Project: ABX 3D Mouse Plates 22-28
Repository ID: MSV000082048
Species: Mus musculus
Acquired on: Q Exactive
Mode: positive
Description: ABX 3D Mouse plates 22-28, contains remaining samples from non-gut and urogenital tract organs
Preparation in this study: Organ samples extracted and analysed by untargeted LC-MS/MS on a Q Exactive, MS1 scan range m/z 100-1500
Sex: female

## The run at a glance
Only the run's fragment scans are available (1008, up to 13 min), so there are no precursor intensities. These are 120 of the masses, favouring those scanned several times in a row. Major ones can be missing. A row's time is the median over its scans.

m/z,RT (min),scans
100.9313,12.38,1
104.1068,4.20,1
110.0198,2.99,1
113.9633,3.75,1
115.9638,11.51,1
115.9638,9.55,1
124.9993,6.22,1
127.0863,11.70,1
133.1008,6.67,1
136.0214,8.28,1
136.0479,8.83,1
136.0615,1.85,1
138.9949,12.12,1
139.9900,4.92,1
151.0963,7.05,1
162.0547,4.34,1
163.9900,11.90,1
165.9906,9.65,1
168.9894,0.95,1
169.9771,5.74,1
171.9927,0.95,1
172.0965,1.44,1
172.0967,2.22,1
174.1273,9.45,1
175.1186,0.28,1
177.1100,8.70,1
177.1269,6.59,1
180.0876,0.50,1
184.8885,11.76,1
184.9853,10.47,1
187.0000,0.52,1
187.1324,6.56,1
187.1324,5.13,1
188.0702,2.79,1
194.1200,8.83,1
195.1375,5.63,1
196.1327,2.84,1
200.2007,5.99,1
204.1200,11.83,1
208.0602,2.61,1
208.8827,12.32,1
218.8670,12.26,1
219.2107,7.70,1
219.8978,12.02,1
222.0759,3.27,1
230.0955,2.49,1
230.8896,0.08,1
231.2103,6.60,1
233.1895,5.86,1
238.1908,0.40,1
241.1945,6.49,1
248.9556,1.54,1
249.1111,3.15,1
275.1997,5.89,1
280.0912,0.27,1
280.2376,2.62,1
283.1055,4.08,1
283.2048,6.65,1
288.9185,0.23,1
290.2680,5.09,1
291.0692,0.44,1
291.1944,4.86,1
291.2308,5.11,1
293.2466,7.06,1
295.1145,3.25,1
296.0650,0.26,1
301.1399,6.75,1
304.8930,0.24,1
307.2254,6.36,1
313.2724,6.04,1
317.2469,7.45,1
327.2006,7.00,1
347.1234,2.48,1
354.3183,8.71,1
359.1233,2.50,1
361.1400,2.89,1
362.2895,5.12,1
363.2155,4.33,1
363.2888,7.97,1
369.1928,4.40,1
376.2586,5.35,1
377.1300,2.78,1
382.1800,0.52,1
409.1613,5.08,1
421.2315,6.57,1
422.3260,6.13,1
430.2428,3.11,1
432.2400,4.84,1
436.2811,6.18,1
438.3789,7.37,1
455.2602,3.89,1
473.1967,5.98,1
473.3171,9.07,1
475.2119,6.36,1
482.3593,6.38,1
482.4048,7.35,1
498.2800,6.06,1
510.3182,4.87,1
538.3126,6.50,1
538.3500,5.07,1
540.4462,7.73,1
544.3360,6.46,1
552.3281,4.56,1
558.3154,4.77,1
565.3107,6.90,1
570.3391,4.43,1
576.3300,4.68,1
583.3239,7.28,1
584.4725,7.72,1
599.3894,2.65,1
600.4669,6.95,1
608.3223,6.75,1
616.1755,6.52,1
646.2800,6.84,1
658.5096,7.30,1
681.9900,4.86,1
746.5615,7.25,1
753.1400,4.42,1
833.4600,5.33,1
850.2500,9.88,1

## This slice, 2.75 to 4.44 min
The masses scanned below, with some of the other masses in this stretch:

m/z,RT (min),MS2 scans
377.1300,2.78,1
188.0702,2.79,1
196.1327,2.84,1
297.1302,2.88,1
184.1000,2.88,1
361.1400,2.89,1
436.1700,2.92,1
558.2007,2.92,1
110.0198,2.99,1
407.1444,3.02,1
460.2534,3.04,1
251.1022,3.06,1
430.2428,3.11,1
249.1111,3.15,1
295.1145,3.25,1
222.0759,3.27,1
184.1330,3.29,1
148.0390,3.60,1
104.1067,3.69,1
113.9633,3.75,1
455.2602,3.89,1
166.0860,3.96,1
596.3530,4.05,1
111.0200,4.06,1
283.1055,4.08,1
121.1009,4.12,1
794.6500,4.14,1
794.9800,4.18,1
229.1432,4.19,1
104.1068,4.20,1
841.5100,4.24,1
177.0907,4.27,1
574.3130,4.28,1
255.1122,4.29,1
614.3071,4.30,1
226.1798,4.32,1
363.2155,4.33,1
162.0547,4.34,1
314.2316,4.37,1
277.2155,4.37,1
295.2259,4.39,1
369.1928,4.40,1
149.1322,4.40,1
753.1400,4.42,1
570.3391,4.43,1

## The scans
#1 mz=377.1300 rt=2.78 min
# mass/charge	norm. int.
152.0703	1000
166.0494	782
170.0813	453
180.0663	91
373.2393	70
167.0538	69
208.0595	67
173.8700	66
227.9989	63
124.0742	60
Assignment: Fragments with one fitting formula: 170.0813 C8H12NO3+, 152.0703 C8H10NO2+. Ranked ion formulas (unconfirmed): C19H19F2N2O4+, score 0.39; C13H21N4O9+, score 0.08.

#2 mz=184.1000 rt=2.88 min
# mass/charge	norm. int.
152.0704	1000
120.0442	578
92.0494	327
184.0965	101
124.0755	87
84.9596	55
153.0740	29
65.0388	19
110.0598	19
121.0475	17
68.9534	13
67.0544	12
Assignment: Unassigned.

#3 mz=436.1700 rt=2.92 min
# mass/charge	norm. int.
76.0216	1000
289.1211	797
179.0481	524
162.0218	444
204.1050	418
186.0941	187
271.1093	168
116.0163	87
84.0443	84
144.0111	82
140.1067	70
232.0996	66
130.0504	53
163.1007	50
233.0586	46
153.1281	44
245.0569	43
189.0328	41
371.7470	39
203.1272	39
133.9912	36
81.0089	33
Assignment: Fragments with one fitting formula: 140.1067 C8H14NO+, 130.0504 C5H8NO3+, 84.0443 C4H6NO+.

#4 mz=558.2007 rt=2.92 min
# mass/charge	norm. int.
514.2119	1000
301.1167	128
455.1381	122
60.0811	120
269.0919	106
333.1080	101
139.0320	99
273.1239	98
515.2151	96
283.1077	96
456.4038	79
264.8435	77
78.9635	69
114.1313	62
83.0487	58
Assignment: Mass differences fit CO2 to 514.2119. Fragments with one fitting formula: 60.0811 C3H10N+.

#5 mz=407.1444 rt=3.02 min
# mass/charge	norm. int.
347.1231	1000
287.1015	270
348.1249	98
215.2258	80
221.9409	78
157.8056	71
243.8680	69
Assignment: Mass differences fit C2H4O2 to 347.1231. Ranked ion formulas (unconfirmed): C19H23N2O8+, score 0.38.

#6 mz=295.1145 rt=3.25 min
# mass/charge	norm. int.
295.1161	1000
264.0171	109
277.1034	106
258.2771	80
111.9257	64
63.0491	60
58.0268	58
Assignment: Mass differences fit H2O to 277.1034. Ion formula probably C13H20NaO6+. This ion alone may not settle the call.

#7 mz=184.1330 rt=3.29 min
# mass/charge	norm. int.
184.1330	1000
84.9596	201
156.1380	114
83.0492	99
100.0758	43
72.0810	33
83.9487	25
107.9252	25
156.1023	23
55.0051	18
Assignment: Mass differences fit CO to 156.1380, C2H4 to 156.1023. Assigned product ions: 156.1380 C9H18NO+, 156.1023 C8H14NO2+, 100.0758 C5H10NO+, 83.0492 C5H7O+, 72.0810 C4H10N+. Composition C10H18NO2+; not identified further. (p = 0.99)

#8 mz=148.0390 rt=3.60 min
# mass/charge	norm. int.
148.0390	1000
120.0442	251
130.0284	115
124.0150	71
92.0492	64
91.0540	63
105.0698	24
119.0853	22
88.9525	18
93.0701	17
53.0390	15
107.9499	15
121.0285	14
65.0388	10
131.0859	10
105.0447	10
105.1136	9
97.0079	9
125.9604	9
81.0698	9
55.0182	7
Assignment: Mass differences fit H2O to 130.0284, CO to 120.0442. Fragment formulas: 121.0285 C7H5O2+, 120.0442 C7H6NO+, 92.0492 C6H6N+, 65.0388 C5H5+. Ion C8H6NO2+, likely [M+H]+ of C8H5NO2; structure open. (p = 0.78).
Possible structures for C8H5NO2 [M+H]+ (probability):
  0.22 Isatin, O=C1C(O)=Nc2ccccc21
  0.04 Phthalimide, O=C1N=C(O)c2ccccc21
  0.74 something else

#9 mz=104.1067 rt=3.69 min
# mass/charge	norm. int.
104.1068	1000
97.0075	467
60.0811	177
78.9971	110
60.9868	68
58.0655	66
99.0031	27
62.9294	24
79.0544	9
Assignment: Mass differences fit C2H6O to 58.0655. Assigned ions: 60.0811 C3H10N+, 58.0655 C3H8N+. Composition C5H14NO+; not identified further.

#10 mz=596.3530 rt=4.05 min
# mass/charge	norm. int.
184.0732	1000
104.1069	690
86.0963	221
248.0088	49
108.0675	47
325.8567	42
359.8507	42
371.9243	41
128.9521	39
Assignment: Assigned ions: 184.0732 C5H15NO4P+, 104.1069 C5H14NO+, 86.0963 C5H12N+. Likely the lipid PC 20:1;O2 (C28H54NO10P, [M+H]+). (p = 0.80)

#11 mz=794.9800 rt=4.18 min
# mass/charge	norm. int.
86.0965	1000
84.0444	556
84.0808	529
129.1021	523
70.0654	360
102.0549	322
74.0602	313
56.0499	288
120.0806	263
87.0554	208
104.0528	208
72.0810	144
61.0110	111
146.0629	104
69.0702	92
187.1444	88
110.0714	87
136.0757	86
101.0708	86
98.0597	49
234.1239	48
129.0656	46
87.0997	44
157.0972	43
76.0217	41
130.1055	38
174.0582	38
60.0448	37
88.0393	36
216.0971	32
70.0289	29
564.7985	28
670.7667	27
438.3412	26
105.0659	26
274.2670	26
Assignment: Fragments with one fitting formula: 129.1021 C6H13N2O+, 86.0965 C5H12N+, 84.0808 C5H10N+, 84.0444 C4H6NO+, 70.0654 C4H8N+.

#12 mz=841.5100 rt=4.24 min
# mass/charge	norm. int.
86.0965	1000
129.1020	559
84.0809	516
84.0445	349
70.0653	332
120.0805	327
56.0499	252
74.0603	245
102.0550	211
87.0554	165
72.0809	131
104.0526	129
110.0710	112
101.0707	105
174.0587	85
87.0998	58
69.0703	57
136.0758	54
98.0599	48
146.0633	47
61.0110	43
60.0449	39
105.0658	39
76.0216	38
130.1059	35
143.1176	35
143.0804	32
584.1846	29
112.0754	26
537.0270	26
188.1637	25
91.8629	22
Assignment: Fragments with one fitting formula: 129.1020 C6H13N2O+, 86.0965 C5H12N+, 84.0809 C5H10N+, 84.0445 C4H6NO+, 70.0653 C4H8N+.

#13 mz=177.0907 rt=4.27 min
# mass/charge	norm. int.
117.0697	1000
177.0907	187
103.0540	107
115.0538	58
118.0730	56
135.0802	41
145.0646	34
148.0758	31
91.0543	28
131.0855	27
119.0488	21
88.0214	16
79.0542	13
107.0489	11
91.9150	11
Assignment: Peaks explained: 135.0802 C9H11O+, 117.0697 C9H9+, 115.0538 C9H7+, 103.0540 C8H7+. Composition C11H13O2+; not identified further. (p = 1.00).
Possible structures for C11H12O2 [M+H]+ (probability):
  0.34 Cinnamyl acetate, CC(=O)OCC=Cc1ccccc1
  0.66 something else

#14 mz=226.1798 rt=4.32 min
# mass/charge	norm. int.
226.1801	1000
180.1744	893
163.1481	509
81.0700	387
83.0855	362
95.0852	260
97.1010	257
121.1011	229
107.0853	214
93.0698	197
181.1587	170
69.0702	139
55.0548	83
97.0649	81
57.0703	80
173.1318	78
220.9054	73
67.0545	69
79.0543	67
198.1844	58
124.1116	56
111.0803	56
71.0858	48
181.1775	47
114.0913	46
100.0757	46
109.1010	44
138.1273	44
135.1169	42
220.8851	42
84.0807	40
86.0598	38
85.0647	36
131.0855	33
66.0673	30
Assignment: Fragment formulas: 180.1744 C12H22N+, 163.1481 C12H19+, 83.0855 C6H11+, 81.0700 C6H9+. Composition C13H24NO2+; not identified further. (p = 1.00).
Possible structures (probability):
  0.09 13-amino-13-oxotridecanoic acid, NC(=O)CCCCCCCCCCCC(=O)O as [M+H-H2O]+ (in silico)
  0.03 azacyclotetradecane-2,14-dione, O=C1CCCCCCCCCCCC(=O)N1 as [M+H]+
  0.03 12-(methylamino)-12-oxododecanoic acid, CNC(=O)CCCCCCCCCCC(=O)O as [M+H-H2O]+
  0.85 something else

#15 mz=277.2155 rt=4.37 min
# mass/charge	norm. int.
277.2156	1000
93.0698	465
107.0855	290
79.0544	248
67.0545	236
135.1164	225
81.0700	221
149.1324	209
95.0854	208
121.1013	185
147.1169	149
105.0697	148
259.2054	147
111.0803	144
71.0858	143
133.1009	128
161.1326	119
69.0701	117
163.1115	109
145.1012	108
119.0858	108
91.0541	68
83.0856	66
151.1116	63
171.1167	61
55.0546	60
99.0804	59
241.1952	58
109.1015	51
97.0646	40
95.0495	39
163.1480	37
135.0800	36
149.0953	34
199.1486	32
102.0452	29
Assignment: Fragments: 135.1164 C10H15+, 107.0855 C8H11+, 93.0698 C7H9+, 81.0700 C6H9+, 79.0544 C6H7+, 67.0545 C5H7+. Composition C18H29O2+; not identified further. (p = 1.00)

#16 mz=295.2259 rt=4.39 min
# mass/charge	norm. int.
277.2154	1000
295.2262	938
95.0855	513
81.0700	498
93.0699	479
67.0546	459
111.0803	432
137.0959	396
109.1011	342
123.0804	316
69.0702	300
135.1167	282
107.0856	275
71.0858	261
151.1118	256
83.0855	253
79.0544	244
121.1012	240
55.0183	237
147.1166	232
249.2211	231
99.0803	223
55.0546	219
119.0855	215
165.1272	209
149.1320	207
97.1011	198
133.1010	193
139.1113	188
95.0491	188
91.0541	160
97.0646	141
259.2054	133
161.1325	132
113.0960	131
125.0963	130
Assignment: Peaks explained: 277.2154 C18H29O2+, 111.0803 C7H11O+, 95.0855 C7H11+, 93.0699 C7H9+, 81.0700 C6H9+, 67.0546 C5H7+. Composition C18H31O3+; not identified further. (p = 1.00)

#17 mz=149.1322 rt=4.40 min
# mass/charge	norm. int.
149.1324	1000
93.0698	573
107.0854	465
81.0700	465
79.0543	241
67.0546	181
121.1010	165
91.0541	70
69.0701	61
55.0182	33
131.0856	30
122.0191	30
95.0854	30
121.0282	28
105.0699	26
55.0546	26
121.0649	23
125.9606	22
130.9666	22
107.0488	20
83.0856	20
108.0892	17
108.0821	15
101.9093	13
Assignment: Assigned ions: 107.0854 C8H11+, 93.0698 C7H9+, 81.0700 C6H9+. Composition C11H17+; not identified further. (p = 1.00)

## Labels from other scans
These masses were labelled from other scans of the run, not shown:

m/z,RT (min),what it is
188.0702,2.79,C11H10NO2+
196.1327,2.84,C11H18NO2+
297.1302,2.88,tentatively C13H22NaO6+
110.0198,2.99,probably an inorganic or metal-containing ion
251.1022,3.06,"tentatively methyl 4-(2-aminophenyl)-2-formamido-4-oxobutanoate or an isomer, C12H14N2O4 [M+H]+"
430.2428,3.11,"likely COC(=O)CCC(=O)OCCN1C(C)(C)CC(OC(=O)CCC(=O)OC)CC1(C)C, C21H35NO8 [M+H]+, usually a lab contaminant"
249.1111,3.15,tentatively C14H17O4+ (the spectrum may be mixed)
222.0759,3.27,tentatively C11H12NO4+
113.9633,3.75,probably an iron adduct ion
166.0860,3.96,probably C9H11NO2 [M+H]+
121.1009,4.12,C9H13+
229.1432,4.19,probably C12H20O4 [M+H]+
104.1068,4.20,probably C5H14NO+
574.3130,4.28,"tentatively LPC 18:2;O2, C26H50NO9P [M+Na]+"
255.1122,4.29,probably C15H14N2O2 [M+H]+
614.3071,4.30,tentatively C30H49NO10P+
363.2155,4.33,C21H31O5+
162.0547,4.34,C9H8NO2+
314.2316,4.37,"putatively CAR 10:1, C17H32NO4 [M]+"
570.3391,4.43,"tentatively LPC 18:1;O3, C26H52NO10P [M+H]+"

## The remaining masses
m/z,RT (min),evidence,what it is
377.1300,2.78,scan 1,unlabelled
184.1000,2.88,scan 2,unlabelled
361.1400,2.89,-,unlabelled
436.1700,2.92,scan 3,unlabelled
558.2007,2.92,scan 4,unlabelled
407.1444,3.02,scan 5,unlabelled
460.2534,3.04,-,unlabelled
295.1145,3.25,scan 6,tentatively C13H20NaO6+
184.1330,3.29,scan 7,C10H18NO2+
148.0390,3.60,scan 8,probably C8H5NO2 [M+H]+
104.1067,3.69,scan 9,probably C5H14NO+
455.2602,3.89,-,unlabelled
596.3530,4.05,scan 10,"likely PC 20:1;O2, C28H54NO10P [M+H]+"
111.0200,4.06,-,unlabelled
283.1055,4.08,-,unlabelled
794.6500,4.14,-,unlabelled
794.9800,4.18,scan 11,unlabelled
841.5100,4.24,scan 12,unlabelled
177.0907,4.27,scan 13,C11H13O2+
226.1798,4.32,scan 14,C13H24NO2+
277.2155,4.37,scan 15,C18H29O2+
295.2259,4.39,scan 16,C18H31O3+
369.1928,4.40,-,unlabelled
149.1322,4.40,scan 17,C11H17+
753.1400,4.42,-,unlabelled